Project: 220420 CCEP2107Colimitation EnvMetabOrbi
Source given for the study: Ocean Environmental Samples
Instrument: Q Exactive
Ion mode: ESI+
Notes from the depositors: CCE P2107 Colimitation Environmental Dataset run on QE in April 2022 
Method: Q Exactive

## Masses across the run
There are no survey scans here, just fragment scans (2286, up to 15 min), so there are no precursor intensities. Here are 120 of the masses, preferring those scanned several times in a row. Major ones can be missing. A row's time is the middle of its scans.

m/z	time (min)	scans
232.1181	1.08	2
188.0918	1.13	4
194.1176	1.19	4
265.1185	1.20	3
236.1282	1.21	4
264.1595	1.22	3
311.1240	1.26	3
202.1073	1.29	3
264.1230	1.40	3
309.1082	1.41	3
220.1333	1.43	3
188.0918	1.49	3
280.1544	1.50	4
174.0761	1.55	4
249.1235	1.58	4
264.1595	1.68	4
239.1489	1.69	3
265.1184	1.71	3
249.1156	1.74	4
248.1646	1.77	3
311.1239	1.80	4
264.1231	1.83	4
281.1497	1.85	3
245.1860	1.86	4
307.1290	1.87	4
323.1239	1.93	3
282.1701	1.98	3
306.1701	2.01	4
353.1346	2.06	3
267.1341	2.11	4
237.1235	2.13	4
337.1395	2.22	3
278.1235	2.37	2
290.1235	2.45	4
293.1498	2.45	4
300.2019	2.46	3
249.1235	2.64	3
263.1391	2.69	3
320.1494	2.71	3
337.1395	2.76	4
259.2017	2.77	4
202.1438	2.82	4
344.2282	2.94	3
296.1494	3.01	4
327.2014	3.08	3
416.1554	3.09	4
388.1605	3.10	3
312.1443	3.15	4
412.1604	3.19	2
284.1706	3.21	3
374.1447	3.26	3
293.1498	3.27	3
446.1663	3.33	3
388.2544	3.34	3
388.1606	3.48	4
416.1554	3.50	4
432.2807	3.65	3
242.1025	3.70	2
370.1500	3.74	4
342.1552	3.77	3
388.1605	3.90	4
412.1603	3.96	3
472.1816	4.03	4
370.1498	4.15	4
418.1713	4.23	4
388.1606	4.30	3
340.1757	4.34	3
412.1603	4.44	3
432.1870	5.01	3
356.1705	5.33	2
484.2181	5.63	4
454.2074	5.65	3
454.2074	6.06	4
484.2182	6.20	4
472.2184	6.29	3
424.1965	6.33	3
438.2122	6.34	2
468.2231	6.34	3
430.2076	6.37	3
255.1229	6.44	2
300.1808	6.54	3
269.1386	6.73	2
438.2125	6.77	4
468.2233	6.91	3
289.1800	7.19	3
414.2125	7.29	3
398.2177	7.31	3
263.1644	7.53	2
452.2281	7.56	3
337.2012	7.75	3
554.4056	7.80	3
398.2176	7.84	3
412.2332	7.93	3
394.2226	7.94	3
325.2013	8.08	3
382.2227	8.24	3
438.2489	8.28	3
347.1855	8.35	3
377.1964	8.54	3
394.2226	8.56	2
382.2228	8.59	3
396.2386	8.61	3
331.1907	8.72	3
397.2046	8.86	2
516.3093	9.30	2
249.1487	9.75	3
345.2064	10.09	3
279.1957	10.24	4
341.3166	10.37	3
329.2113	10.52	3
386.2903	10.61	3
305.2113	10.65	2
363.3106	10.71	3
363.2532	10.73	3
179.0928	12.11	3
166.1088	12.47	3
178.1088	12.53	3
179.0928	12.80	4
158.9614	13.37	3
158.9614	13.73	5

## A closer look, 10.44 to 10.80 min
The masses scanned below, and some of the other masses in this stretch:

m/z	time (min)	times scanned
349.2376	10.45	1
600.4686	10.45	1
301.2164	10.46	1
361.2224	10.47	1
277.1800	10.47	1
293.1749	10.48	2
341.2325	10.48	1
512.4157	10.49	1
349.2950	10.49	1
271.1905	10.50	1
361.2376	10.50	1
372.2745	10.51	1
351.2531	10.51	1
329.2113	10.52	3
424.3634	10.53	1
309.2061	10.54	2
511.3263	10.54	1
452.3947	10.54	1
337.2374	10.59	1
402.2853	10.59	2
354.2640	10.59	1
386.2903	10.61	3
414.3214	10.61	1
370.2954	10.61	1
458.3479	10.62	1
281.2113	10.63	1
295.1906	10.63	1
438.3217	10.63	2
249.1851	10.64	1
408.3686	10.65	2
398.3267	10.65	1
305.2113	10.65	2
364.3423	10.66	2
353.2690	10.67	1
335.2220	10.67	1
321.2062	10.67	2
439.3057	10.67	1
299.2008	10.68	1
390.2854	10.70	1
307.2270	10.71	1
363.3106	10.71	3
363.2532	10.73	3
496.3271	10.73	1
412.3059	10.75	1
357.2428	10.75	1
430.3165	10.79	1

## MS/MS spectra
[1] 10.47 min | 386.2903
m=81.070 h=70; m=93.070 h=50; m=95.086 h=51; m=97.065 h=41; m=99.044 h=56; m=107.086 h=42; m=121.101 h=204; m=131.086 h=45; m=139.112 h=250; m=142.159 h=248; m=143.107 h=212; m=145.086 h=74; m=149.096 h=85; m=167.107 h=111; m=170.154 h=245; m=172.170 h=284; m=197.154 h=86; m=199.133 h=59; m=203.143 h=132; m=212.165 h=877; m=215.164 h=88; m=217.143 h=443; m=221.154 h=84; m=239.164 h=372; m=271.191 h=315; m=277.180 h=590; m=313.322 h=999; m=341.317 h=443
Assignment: Tentative composition C21H40NO5+. This scan alone may not settle the call.
Peak formulas, by exact mass:
- 81.070 C6H9+
- 93.070 C7H9+
- 95.086 C7H11+
- 97.065 C6H9O+
- 99.044 C5H7O2+
- 107.086 C8H11+
- 121.101 C9H13+
- 131.086 C10H11+
- 139.112 C9H15O+
- 143.107 C8H15O2+
- 145.086 C7H13O3+
- 149.096 C10H13O+
- 167.107 C10H15O2+
- 170.154 C10H20NO+
- 172.170 C10H22NO+
- 197.154 C12H21O2+ (loss of C9H19NO3)
- 199.133 C11H19O3+ (loss of C10H21NO2)
- 203.143 C14H19O+
- 212.165 C12H22NO2+ (loss of C9H18O3)
- 215.164 C12H23O3+ (loss of C9H17NO2)
- 217.143 C11H21O4+ (loss of C10H19NO)
- 239.164 C14H23O3+ (loss of C7H17NO2)
- 271.191 C15H27O4+ (loss of C6H13NO)

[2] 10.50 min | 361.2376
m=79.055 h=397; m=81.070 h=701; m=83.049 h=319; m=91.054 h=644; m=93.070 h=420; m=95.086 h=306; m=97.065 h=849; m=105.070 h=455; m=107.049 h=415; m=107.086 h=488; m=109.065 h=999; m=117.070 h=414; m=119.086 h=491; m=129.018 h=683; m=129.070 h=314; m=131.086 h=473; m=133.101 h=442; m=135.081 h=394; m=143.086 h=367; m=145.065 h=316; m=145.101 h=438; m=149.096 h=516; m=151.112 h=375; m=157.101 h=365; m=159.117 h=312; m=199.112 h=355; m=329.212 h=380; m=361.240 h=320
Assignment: The ion is C22H33O4+.
Peak formulas, by exact mass:
- 79.055 C6H7+
- 81.070 C6H9+
- 83.049 C5H7O+
- 91.054 C7H7+
- 93.070 C7H9+
- 95.086 C7H11+
- 97.065 C6H9O+
- 105.070 C8H9+
- 107.049 C7H7O+
- 107.086 C8H11+
- 109.065 C7H9O+
- 117.070 C9H9+
- 119.086 C9H11+
- 129.018 C5H5O4+
- 129.070 C10H9+
- 131.086 C10H11+
- 135.081 C9H11O+
- 143.086 C11H11+
- 145.065 C10H9O+
- 145.101 C11H13+
- 149.096 C10H13O+
- 151.112 C10H15O+
- 157.101 C12H13+
- 159.117 C12H15+
- 199.112 C14H15O+ (loss of C8H18O3)
- 329.212 C21H29O3+ (loss of CH4O)
- 361.240 precursor

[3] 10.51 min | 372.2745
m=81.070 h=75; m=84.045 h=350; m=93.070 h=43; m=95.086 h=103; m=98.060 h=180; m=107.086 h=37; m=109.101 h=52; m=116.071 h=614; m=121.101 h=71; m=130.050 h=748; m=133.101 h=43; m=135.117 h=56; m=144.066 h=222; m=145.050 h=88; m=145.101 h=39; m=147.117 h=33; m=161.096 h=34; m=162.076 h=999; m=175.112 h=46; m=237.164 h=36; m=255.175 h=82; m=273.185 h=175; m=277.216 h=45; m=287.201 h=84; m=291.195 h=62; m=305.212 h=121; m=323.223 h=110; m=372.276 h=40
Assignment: Likely formula C20H37NO5 ([M+H]+, ion C20H38NO5+). Class: Carboxylic acids and derivatives.
Peak formulas, by exact mass:
- 81.070 C6H9+
- 84.045 C4H6NO+
- 93.070 C7H9+
- 95.086 C7H11+
- 98.060 C5H8NO+
- 109.101 C8H13+
- 116.071 C5H10NO2+
- 121.101 C9H13+
- 130.050 C5H8NO3+
- 135.117 C10H15+
- 144.066 C6H10NO3+
- 145.050 C6H9O4+
- 162.076 C6H12NO4+
- 175.112 C12H15O+
- 255.175 C18H23O+
- 273.185 C18H25O2+
- 277.216 C18H29O2+
- 287.201 C19H27O2+
- 291.195 C18H27O3+
- 305.212 C19H29O3+
- 323.223 C19H31O4+
- 372.276 precursor

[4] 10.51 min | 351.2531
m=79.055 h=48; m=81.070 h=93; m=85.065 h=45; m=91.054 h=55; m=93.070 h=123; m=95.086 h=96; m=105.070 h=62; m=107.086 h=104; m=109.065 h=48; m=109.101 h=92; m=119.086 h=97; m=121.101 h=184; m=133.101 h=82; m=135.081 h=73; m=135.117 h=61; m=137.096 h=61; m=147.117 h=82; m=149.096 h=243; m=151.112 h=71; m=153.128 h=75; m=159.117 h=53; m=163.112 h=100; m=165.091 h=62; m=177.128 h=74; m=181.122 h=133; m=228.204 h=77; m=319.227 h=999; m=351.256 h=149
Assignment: Likely formula C21H34O4 ([M+H]+, ion C21H35O4+).
Peak formulas, by exact mass:
- 79.055 C6H7+
- 81.070 C6H9+
- 85.065 C5H9O+
- 91.054 C7H7+
- 93.070 C7H9+
- 95.086 C7H11+
- 105.070 C8H9+
- 107.086 C8H11+
- 109.065 C7H9O+
- 109.101 C8H13+
- 119.086 C9H11+
- 121.101 C9H13+
- 135.081 C9H11O+
- 135.117 C10H15+
- 137.096 C9H13O+
- 147.117 C11H15+
- 149.096 C10H13O+
- 151.112 C10H15O+
- 153.128 C10H17O+ (loss of C11H18O3)
- 159.117 C12H15+ (loss of C9H20O4)
- 163.112 C11H15O+ (loss of C10H20O3)
- 165.091 C10H13O2+ (loss of C11H22O2)
- 177.128 C12H17O+ (loss of C9H18O3)
- 181.122 C11H17O2+ (loss of C10H18O2)
- 319.227 C20H31O3+ (loss of CH4O)
- 351.256 precursor

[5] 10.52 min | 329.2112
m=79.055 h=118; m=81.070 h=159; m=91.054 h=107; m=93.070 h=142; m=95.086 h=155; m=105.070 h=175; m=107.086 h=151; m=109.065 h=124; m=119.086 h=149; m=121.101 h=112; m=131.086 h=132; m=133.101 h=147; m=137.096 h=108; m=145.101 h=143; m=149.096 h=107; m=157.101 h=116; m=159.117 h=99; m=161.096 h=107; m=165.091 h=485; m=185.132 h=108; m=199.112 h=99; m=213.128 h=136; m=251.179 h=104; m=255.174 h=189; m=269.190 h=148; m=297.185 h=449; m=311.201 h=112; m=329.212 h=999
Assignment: The ion is C21H29O3+.
Peak formulas, by exact mass:
- 79.055 C6H7+
- 81.070 C6H9+
- 91.054 C7H7+
- 93.070 C7H9+
- 95.086 C7H11+
- 105.070 C8H9+
- 107.086 C8H11+
- 109.065 C7H9O+
- 119.086 C9H11+
- 121.101 C9H13+
- 131.086 C10H11+ (loss of C11H18O3)
- 137.096 C9H13O+ (loss of C12H16O2)
- 145.101 C11H13+ (loss of C10H16O3)
- 149.096 C10H13O+ (loss of C11H16O2)
- 157.101 C12H13+ (loss of C9H16O3)
- 159.117 C12H15+ (loss of C9H14O3)
- 161.096 C11H13O+ (loss of C10H16O2)
- 165.091 C10H13O2+ (loss of C11H16O)
- 185.132 C14H17+ (loss of C7H12O3)
- 199.112 C14H15O+ (loss of C7H14O2)
- 213.128 C15H17O+ (loss of C6H12O2)
- 251.179 C19H23+ (loss of C2H6O3)
- 255.174 C18H23O+ (loss of C3H6O2)
- 269.190 C19H25O+ (loss of C2H4O2)
- 297.185 C20H25O2+ (loss of CH4O)
- 311.201 C21H27O2+ (loss of H2O)
- 329.212 precursor

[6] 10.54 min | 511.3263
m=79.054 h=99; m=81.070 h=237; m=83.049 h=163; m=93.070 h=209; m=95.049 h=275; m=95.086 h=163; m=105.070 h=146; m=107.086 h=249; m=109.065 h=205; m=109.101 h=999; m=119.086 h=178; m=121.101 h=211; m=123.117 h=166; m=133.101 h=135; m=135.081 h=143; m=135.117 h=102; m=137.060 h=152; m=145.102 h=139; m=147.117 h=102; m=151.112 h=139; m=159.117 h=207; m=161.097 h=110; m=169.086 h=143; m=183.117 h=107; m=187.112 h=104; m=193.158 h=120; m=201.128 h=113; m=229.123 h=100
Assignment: The ion is C28H47O8+.
Peak formulas, by exact mass:
- 79.054 C6H7+
- 81.070 C6H9+
- 83.049 C5H7O+
- 93.070 C7H9+
- 95.049 C6H7O+
- 95.086 C7H11+
- 105.070 C8H9+
- 107.086 C8H11+
- 109.065 C7H9O+
- 109.101 C8H13+
- 119.086 C9H11+
- 121.101 C9H13+
- 123.117 C9H15+
- 135.081 C9H11O+
- 135.117 C10H15+
- 137.060 C8H9O2+
- 145.102 C11H13+
- 147.117 C11H15+
- 151.112 C10H15O+
- 159.117 C12H15+
- 161.097 C11H13O+
- 169.086 C9H13O3+
- 183.117 C14H15+
- 187.112 C13H15O+
- 193.158 C13H21O+
- 201.128 C14H17O+
- 229.123 C15H17O2+

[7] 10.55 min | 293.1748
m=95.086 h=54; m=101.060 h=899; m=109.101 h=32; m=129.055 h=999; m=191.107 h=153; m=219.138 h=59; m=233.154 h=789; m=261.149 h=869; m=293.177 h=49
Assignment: Likely formula C17H24O4 ([M+H]+, ion C17H25O4+).
Peak formulas, by exact mass:
- 95.086 C7H11+ (loss of C10H14O4)
- 101.060 C5H9O2+ (loss of C12H16O2)
- 129.055 C6H9O3+ (loss of C11H16O)
- 191.107 C12H15O2+ (loss of C5H10O2)
- 219.138 C14H19O2+ (loss of C3H6O2)
- 233.154 C15H21O2+ (loss of C2H4O2)
- 261.149 C16H21O3+ (loss of CH4O)
- 293.177 precursor
Possible structures for C17H24O4 [M+H]+ (probability):
- 0.11 COC(=O)CCCC(=O)c1cc(C(C)C)c(OC)cc1C
- 0.06 methyl 5-(4-ethoxy-2,3,6-trimethylphenyl)-5-oxopentanoate, CCOc1cc(C)c(C(=O)CCCC(=O)OC)c(C)c1C
- 0.83 other

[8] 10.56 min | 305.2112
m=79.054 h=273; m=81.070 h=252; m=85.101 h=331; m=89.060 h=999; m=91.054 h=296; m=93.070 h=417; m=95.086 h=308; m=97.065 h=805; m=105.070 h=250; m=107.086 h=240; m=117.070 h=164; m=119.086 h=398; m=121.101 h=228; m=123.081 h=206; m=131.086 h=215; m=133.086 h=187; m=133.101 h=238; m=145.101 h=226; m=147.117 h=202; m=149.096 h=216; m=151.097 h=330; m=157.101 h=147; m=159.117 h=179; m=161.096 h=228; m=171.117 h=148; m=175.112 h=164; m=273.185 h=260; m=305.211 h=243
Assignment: The ion is C19H29O3+.
Peak formulas, by exact mass:
- 79.054 C6H7+
- 81.070 C6H9+
- 85.101 C6H13+
- 91.054 C7H7+
- 93.070 C7H9+
- 95.086 C7H11+
- 97.065 C6H9O+
- 105.070 C8H9+
- 107.086 C8H11+ (loss of C11H18O3)
- 117.070 C9H9+ (loss of C10H20O3)
- 119.086 C9H11+ (loss of C10H18O3)
- 121.101 C9H13+ (loss of C10H16O3)
- 123.081 C8H11O+ (loss of C11H18O2)
- 131.086 C10H11+ (loss of C9H18O3)
- 145.101 C11H13+ (loss of C8H16O3)
- 147.117 C11H15+ (loss of C8H14O3)
- 149.096 C10H13O+ (loss of C9H16O2)
- 157.101 C12H13+ (loss of C7H16O3)
- 159.117 C12H15+ (loss of C7H14O3)
- 161.096 C11H13O+ (loss of C8H16O2)
- 171.117 C13H15+ (loss of C6H14O3)
- 175.112 C12H15O+ (loss of C7H14O2)
- 273.185 C18H25O2+ (loss of CH4O)
- 305.211 precursor

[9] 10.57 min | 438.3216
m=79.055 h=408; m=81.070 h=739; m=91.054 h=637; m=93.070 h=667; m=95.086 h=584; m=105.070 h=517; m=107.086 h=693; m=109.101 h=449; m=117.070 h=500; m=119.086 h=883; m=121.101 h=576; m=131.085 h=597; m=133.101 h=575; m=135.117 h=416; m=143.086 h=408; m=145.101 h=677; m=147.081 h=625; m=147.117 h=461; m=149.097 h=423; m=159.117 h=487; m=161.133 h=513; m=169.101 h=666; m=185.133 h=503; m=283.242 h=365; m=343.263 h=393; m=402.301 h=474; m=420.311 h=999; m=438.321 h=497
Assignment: The ion is C25H44NO5+.
Peak formulas, by exact mass:
- 79.055 C6H7+
- 81.070 C6H9+
- 91.054 C7H7+
- 93.070 C7H9+
- 95.086 C7H11+
- 105.070 C8H9+
- 107.086 C8H11+
- 109.101 C8H13+
- 117.070 C9H9+
- 119.086 C9H11+
- 121.101 C9H13+
- 131.085 C10H11+
- 135.117 C10H15+
- 143.086 C11H11+
- 145.101 C11H13+
- 147.081 C10H11O+
- 147.117 C11H15+
- 149.097 C10H13O+
- 159.117 C12H15+
- 161.133 C12H17+
- 169.101 C13H13+
- 185.133 C14H17+
- 343.263 C23H35O2+
- 402.301 C25H40NO3+ (loss of 2 H2O)
- 420.311 C25H42NO4+ (loss of H2O)
- 438.321 precursor

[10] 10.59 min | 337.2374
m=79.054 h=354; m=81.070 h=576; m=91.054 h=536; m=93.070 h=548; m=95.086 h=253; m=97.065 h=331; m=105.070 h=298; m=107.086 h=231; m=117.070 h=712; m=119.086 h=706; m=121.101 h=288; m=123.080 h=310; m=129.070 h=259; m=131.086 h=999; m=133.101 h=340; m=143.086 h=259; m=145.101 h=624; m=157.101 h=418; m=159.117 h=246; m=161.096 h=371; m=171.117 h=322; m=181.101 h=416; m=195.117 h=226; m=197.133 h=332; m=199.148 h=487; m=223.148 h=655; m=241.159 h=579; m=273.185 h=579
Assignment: Likely formula C20H32O4 ([M+H]+, ion C20H33O4+).
Peak formulas, by exact mass:
- 79.054 C6H7+
- 81.070 C6H9+
- 91.054 C7H7+
- 93.070 C7H9+
- 95.086 C7H11+
- 97.065 C6H9O+
- 105.070 C8H9+
- 107.086 C8H11+
- 117.070 C9H9+
- 119.086 C9H11+
- 121.101 C9H13+
- 123.080 C8H11O+
- 129.070 C10H9+
- 131.086 C10H11+
- 143.086 C11H11+
- 145.101 C11H13+ (loss of C9H20O4)
- 157.101 C12H13+
- 159.117 C12H15+ (loss of C8H18O4)
- 161.096 C11H13O+ (loss of C9H20O3)
- 171.117 C13H15+
- 181.101 C14H13+
- 223.148 C17H19+
- 241.159 C17H21O+
- 273.185 C18H25O2+

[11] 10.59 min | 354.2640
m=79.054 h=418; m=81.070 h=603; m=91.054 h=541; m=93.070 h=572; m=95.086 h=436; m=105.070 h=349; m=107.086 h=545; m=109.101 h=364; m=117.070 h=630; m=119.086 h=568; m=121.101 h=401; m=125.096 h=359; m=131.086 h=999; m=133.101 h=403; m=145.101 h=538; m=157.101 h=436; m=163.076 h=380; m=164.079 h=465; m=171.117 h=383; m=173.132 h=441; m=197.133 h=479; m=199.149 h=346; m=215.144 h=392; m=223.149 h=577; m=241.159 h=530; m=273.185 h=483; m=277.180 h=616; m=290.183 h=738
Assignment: Appears at about the same time as scan 10, and the two masses fit one molecule, C20H32O4, as [M+H]+ there and [M+NH4]+ here. That would make the ion C20H36NO4+.
Peak formulas, by exact mass:
- 79.054 C6H7+
- 81.070 C6H9+
- 91.054 C7H7+
- 93.070 C7H9+
- 95.086 C7H11+
- 105.070 C8H9+
- 107.086 C8H11+
- 109.101 C8H13+
- 117.070 C9H9+
- 119.086 C9H11+
- 121.101 C9H13+
- 125.096 C8H13O+
- 131.086 C10H11+
- 145.101 C11H13+
- 157.101 C12H13+
- 163.076 C10H11O2+
- 171.117 C13H15+
- 173.132 C13H17+
- 223.149 C17H19+
- 241.159 C17H21O+
- 273.185 C18H25O2+
- 277.180 C17H25O3+

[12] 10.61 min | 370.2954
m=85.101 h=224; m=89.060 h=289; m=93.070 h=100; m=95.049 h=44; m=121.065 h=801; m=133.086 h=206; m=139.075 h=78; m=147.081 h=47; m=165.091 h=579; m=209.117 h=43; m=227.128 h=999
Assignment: Likely formula C21H36O4 ([M+NH4]+, ion C21H40NO4+). Class: Phenol ethers.
Peak formulas, by exact mass:
- 85.101 C6H13+
- 93.070 C7H9+
- 95.049 C6H7O+
- 121.065 C8H9O+
- 139.075 C8H11O2+
- 147.081 C10H11O+
- 165.091 C10H13O2+
- 227.128 C12H19O4+ (loss of C9H21N)
Possible structures for C21H36O4 [M+NH4]+ (probability):
- 0.29 CCCCCCC(C)(C)c1ccc(OCCOCCOCCO)cc1
- 0.71 other

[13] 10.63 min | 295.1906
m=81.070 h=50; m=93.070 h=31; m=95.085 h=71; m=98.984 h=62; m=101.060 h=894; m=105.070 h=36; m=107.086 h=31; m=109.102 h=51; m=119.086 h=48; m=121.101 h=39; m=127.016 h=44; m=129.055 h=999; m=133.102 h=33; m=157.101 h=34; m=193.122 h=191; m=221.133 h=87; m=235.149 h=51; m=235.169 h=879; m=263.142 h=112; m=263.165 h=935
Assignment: Likely formula C17H26O4 ([M+H]+, ion C17H27O4+).
Peak formulas, by exact mass:
- 81.070 C6H9+
- 95.085 C7H11+
- 101.060 C5H9O2+ (loss of C12H18O2)
- 109.102 C8H13+ (loss of C9H14O4)
- 119.086 C9H11+ (loss of C8H16O4)
- 129.055 C6H9O3+ (loss of C11H18O)
- 193.122 C12H17O2+ (loss of C5H10O2)
- 235.169 C15H23O2+ (loss of C2H4O2)
- 263.165 C16H23O3+ (loss of CH4O)

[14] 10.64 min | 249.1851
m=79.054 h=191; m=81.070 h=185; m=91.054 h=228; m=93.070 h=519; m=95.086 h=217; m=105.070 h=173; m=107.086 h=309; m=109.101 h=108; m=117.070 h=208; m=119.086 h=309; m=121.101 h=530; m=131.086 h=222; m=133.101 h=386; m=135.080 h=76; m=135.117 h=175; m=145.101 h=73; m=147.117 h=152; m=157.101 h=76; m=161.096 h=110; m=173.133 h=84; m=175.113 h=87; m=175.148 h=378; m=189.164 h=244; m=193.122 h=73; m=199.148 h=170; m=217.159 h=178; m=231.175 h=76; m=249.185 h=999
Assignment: The ion is C16H25O2+.
Peak formulas, by exact mass:
- 79.054 C6H7+ (loss of C10H18O2)
- 81.070 C6H9+ (loss of C10H16O2)
- 91.054 C7H7+ (loss of C9H18O2)
- 93.070 C7H9+ (loss of C9H16O2)
- 95.086 C7H11+ (loss of C9H14O2)
- 105.070 C8H9+ (loss of C8H16O2)
- 107.086 C8H11+ (loss of C8H14O2)
- 109.101 C8H13+ (loss of C8H12O2)
- 117.070 C9H9+ (loss of C7H16O2)
- 119.086 C9H11+ (loss of C7H14O2)
- 121.101 C9H13+ (loss of C7H12O2)
- 131.086 C10H11+ (loss of C6H14O2)
- 135.080 C9H11O+ (loss of C7H14O)
- 135.117 C10H15+ (loss of C6H10O2)
- 145.101 C11H13+ (loss of C5H12O2)
- 147.117 C11H15+ (loss of C5H10O2)
- 161.096 C11H13O+ (loss of C5H12O)
- 173.133 C13H17+ (loss of C3H8O2)
- 175.113 C12H15O+ (loss of C4H10O)
- 175.148 C13H19+ (loss of C3H6O2)
- 189.164 C14H21+ (loss of C2H4O2)
- 193.122 C12H17O2+ (loss of C4H8)
- 199.148 C15H19+
- 217.159 C15H21O+ (loss of CH4O)
- 231.175 C16H23O+ (loss of H2O)
- 249.185 precursor

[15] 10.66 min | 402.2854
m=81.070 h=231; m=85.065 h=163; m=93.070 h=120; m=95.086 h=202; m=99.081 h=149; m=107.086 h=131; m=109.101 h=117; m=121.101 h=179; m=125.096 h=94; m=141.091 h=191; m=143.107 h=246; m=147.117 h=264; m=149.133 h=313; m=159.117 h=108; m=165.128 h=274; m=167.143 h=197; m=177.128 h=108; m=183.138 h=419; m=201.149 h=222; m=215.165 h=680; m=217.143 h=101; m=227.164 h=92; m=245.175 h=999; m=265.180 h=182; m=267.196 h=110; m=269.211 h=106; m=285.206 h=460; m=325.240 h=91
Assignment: Likely formula C21H36O6 ([M+NH4]+, ion C21H40NO6+).
Peak formulas, by exact mass:
- 81.070 C6H9+
- 85.065 C5H9O+
- 93.070 C7H9+
- 95.086 C7H11+
- 99.081 C6H11O+
- 107.086 C8H11+
- 109.101 C8H13+
- 121.101 C9H13+
- 125.096 C8H13O+
- 141.091 C8H13O2+
- 143.107 C8H15O2+
- 147.117 C11H15+
- 149.133 C11H17+
- 159.117 C12H15+
- 165.128 C11H17O+
- 167.143 C11H19O+
- 177.128 C12H17O+
- 183.138 C11H19O2+
- 201.149 C11H21O3+
- 215.165 C12H23O3+ (loss of C9H17NO3)
- 217.143 C11H21O4+ (loss of C10H19NO2)
- 227.164 C13H23O3+ (loss of C8H17NO3)
- 245.175 C13H25O4+ (loss of C8H15NO2)
- 267.196 C16H27O3+ (loss of C5H13NO3)
- 269.211 C16H29O3+ (loss of C5H11NO3)
- 285.206 C16H29O4+ (loss of C5H11NO2)

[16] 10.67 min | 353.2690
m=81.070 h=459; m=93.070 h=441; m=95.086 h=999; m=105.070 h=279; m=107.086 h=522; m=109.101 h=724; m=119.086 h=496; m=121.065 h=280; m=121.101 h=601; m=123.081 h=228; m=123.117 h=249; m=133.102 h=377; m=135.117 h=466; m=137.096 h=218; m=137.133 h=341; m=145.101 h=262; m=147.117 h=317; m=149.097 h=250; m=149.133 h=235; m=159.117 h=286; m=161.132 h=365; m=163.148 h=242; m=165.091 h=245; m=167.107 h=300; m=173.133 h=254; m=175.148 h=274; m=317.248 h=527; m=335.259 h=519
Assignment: The ion is C21H37O4+.
Peak formulas, by exact mass:
- 81.070 C6H9+
- 93.070 C7H9+
- 95.086 C7H11+
- 105.070 C8H9+
- 107.086 C8H11+
- 109.101 C8H13+
- 119.086 C9H11+
- 121.065 C8H9O+
- 121.101 C9H13+
- 123.081 C8H11O+
- 123.117 C9H15+
- 135.117 C10H15+
- 137.096 C9H13O+
- 137.133 C10H17+
- 145.101 C11H13+
- 147.117 C11H15+
- 149.097 C10H13O+
- 149.133 C11H17+
- 159.117 C12H15+
- 161.132 C12H17+ (loss of C9H20O4)
- 163.148 C12H19+ (loss of C9H18O4)
- 165.091 C10H13O2+ (loss of C11H24O2)
- 167.107 C10H15O2+ (loss of C11H22O2)
- 173.133 C13H17+
- 175.148 C13H19+ (loss of C8H18O4)
- 317.248 C21H33O2+ (loss of 2 H2O)
- 335.259 C21H35O3+ (loss of H2O)

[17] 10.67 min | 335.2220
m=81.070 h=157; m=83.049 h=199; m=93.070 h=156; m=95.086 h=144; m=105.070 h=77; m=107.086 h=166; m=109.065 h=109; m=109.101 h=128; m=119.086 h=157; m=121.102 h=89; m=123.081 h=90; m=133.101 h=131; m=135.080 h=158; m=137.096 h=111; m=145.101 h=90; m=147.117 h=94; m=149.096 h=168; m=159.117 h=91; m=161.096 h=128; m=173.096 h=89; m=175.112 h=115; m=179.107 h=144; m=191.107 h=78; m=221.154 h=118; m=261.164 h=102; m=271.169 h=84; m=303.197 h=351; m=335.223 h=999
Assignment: Likely formula C20H30O4 ([M+H]+, ion C20H31O4+).
Peak formulas, by exact mass:
- 81.070 C6H9+
- 83.049 C5H7O+
- 93.070 C7H9+
- 95.086 C7H11+
- 105.070 C8H9+
- 107.086 C8H11+
- 109.065 C7H9O+
- 109.101 C8H13+
- 119.086 C9H11+
- 121.102 C9H13+
- 123.081 C8H11O+
- 135.080 C9H11O+
- 137.096 C9H13O+ (loss of C11H18O3)
- 145.101 C11H13+ (loss of C9H18O4)
- 147.117 C11H15+ (loss of C9H16O4)
- 149.096 C10H13O+ (loss of C10H18O3)
- 159.117 C12H15+ (loss of C8H16O4)
- 161.096 C11H13O+ (loss of C9H18O3)
- 173.096 C12H13O+ (loss of C8H18O3)
- 175.112 C12H15O+ (loss of C8H16O3)
- 179.107 C11H15O2+ (loss of C9H16O2)
- 191.107 C12H15O2+ (loss of C8H16O2)
- 221.154 C14H21O2+ (loss of C6H10O2)
- 271.169 C18H23O2+
- 303.197 C19H27O3+ (loss of CH4O)
- 335.223 precursor

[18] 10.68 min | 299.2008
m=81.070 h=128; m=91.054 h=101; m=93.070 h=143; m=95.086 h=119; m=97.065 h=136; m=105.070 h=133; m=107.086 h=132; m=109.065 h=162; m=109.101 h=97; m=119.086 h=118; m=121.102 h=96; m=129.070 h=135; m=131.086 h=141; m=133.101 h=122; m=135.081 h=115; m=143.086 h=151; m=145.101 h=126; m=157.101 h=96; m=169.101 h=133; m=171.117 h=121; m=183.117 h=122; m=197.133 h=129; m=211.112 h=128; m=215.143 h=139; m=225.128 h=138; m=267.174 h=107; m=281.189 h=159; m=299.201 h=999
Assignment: The ion is C20H27O2+.
Peak formulas, by exact mass:
- 81.070 C6H9+
- 91.054 C7H7+
- 93.070 C7H9+
- 95.086 C7H11+
- 97.065 C6H9O+
- 105.070 C8H9+ (loss of C12H18O2)
- 107.086 C8H11+ (loss of C12H16O2)
- 109.065 C7H9O+ (loss of C13H18O)
- 109.101 C8H13+ (loss of C12H14O2)
- 119.086 C9H11+ (loss of C11H16O2)
- 121.102 C9H13+ (loss of C11H14O2)
- 129.070 C10H9+ (loss of C10H18O2)
- 131.086 C10H11+ (loss of C10H16O2)
- 135.081 C9H11O+ (loss of C11H16O)
- 143.086 C11H11+ (loss of C9H16O2)
- 145.101 C11H13+ (loss of C9H14O2)
- 157.101 C12H13+ (loss of C8H14O2)
- 169.101 C13H13+ (loss of C7H14O2)
- 171.117 C13H15+ (loss of C7H12O2)
- 183.117 C14H15+ (loss of C6H12O2)
- 197.133 C15H17+ (loss of C5H10O2)
- 211.112 C15H15O+ (loss of C5H12O)
- 215.143 C15H19O+ (loss of C5H8O)
- 225.128 C16H17O+ (loss of C4H10O)
- 267.174 C19H23O+ (loss of CH4O)
- 299.201 precursor
Possible structures for C20H28O3 [M+H-H2O]+ (probability):
- 0.04 CCC=CCC1C(=O)C=CC1CC=CCC=CCCCC(=O)O
- 0.03 CCCCCC=CC=C1C(=O)CC=C1CC=CCCCC(=O)O
- 0.93 other

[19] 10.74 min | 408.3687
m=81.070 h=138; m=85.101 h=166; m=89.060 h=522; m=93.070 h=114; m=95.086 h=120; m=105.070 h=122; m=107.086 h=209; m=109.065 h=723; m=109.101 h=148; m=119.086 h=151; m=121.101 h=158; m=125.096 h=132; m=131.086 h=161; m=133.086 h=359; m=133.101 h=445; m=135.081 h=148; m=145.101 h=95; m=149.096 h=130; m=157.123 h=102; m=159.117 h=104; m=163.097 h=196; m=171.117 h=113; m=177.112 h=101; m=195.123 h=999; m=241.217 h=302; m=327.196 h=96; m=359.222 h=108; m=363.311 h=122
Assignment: Likely formula C22H46O5 ([M+NH4]+, ion C22H50NO5+). This scan alone may not settle the call.
Peak formulas, by exact mass:
- 81.070 C6H9+
- 85.101 C6H13+
- 93.070 C7H9+
- 95.086 C7H11+
- 105.070 C8H9+
- 107.086 C8H11+
- 109.065 C7H9O+
- 109.101 C8H13+
- 119.086 C9H11+
- 121.101 C9H13+
- 125.096 C8H13O+
- 131.086 C10H11+
- 135.081 C9H11O+
- 145.101 C11H13+
- 149.096 C10H13O+
- 157.123 C9H17O2+
- 159.117 C12H15+
- 163.097 C7H15O4+
- 195.123 C8H19O5+
- 363.311 C20H43O5+ (loss of C2H7N)
Possible structures for C22H46O5 [M+NH4]+ (probability):
- 0.27 2-[2-[2-(2-tetradecoxyethoxy)ethoxy]ethoxy]ethanol, CCCCCCCCCCCCCCOCCOCCOCCOCCO
- 0.73 other

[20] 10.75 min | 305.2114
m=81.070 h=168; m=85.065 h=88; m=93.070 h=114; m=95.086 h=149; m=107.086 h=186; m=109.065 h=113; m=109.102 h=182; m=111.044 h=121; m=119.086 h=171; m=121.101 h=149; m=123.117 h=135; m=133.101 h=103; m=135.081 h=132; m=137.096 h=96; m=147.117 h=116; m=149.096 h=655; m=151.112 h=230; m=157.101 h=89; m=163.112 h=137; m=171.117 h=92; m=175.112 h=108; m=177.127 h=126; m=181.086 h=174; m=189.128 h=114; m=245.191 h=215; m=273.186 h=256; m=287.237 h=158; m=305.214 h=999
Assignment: Precursor loses CH4O to 273.186, C2H4O2 to 245.191. Candidate ion formulas, none certain: C19H29O3+, score 0.89. Under C19H29O3+: peaks explained: 273.186 C18H25O2+, 245.191 C17H25O+, 189.128 C13H17O+, 181.086 C10H13O3+, 177.127 C12H17O+, 175.112 C12H15O+, 171.117 C13H15+, 163.112 C11H15O+, 157.101 C12H13+, 151.112 C10H15O+, 149.096 C10H13O+, 147.117 C11H15+, 137.096 C9H13O+, 135.081 C9H11O+, 123.117 C9H15+, 121.101 C9H13+, 119.086 C9H11+, 111.044 C6H7O2+, 109.102 C8H13+, 109.065 C7H9O+, 107.086 C8H11+, 95.086 C7H11+, 93.070 C7H9+, 85.065 C5H9O+, 81.070 C6H9+.

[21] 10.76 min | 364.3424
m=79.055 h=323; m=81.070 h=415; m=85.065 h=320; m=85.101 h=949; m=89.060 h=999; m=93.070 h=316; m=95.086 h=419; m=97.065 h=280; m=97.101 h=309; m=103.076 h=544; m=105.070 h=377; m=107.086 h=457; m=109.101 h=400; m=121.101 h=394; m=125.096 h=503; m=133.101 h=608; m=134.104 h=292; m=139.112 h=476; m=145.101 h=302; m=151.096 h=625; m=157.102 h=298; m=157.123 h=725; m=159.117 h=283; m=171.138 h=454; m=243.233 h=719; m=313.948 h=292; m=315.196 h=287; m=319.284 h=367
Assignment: Likely formula C20H42O4 ([M+NH4]+, ion C20H46NO4+). This scan alone may not settle the call.
Peak formulas, by exact mass:
- 79.055 C6H7+
- 81.070 C6H9+
- 85.065 C5H9O+
- 85.101 C6H13+
- 93.070 C7H9+
- 95.086 C7H11+
- 97.065 C6H9O+
- 97.101 C7H13+
- 103.076 C5H11O2+
- 105.070 C8H9+
- 107.086 C8H11+
- 109.101 C8H13+
- 121.101 C9H13+
- 125.096 C8H13O+
- 139.112 C9H15O+
- 151.096 C6H15O4+
- 157.123 C9H17O2+
- 171.138 C10H19O2+
- 319.284 C18H39O4+ (loss of C2H7N)

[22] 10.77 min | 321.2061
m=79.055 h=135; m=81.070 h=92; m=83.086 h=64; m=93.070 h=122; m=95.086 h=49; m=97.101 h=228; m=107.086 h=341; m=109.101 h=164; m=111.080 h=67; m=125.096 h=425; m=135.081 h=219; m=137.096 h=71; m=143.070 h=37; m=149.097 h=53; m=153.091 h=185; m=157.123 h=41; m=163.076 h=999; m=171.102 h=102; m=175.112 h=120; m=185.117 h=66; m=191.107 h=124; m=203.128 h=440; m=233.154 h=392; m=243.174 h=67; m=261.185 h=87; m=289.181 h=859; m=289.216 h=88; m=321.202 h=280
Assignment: Likely formula C19H28O4 ([M+H]+, ion C19H29O4+).
Peak formulas, by exact mass:
- 79.055 C6H7+
- 81.070 C6H9+
- 83.086 C6H11+
- 93.070 C7H9+
- 95.086 C7H11+
- 97.101 C7H13+
- 107.086 C8H11+
- 109.101 C8H13+
- 111.080 C7H11O+
- 125.096 C8H13O+ (loss of C11H16O3)
- 135.081 C9H11O+ (loss of C10H18O3)
- 137.096 C9H13O+ (loss of C10H16O3)
- 149.097 C10H13O+ (loss of C9H16O3)
- 153.091 C9H13O2+ (loss of C10H16O2)
- 157.123 C9H17O2+ (loss of C10H12O2)
- 163.076 C10H11O2+ (loss of C9H18O2)
- 171.102 C9H15O3+ (loss of C10H14O)
- 175.112 C12H15O+ (loss of C7H14O3)
- 185.117 C10H17O3+ (loss of C9H12O)
- 191.107 C12H15O2+ (loss of C7H14O2)
- 203.128 C10H19O4+ (loss of C9H10)
- 233.154 C15H21O2+ (loss of C4H8O2)
- 243.174 C17H23O+ (loss of C2H6O3)
- 261.185 C17H25O2+ (loss of C2H4O2)
- 289.181 C18H25O3+ (loss of CH4O)

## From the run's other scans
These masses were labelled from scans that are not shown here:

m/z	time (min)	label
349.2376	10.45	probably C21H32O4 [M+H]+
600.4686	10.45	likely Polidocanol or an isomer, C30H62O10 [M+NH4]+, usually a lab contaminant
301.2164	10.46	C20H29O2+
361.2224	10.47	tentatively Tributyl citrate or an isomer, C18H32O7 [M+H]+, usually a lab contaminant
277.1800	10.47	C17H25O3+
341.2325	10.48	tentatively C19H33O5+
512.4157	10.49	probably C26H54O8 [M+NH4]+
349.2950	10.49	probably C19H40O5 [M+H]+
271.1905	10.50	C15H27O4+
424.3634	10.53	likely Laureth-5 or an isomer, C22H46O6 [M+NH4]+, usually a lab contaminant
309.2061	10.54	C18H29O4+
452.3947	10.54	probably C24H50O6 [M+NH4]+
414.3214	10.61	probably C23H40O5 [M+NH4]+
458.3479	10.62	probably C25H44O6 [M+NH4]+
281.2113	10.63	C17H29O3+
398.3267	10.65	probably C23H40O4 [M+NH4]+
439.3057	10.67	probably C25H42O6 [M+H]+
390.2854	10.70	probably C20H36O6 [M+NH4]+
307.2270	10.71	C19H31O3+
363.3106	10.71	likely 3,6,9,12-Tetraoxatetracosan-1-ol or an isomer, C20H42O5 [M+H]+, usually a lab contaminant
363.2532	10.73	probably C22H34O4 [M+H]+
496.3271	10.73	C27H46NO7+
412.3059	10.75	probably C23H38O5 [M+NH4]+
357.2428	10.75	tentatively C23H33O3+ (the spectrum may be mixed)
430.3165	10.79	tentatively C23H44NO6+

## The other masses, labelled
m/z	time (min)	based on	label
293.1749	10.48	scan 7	probably C17H24O4 [M+H]+
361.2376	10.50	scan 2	C22H33O4+
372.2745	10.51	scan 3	probably C20H37NO5 [M+H]+
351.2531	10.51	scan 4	probably C21H34O4 [M+H]+
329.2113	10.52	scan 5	C21H29O3+
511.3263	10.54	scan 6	C28H47O8+
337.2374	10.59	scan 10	probably C20H32O4 [M+H]+
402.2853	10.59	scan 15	probably C21H36O6 [M+NH4]+
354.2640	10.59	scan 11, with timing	probably [M+NH4]+ of the molecule that gives 337.2374 (C20H32O4)
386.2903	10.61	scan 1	tentatively C21H40NO5+
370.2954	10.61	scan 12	probably C21H36O4 [M+NH4]+
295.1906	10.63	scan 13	probably C17H26O4 [M+H]+
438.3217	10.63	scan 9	C25H44NO5+
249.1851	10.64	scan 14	C16H25O2+
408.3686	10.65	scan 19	probably C22H46O5 [M+NH4]+
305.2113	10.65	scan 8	C19H29O3+
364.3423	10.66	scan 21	probably C20H42O4 [M+NH4]+
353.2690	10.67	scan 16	C21H37O4+
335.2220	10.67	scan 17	probably C20H30O4 [M+H]+
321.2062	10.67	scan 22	probably C19H28O4 [M+H]+
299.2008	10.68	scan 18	C20H27O2+

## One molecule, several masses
- At 10.59 min, 2 masses probably come from one molecule, C20H32O4: 337.2374 [M+H]+ and 354.2640 [M+NH4]+.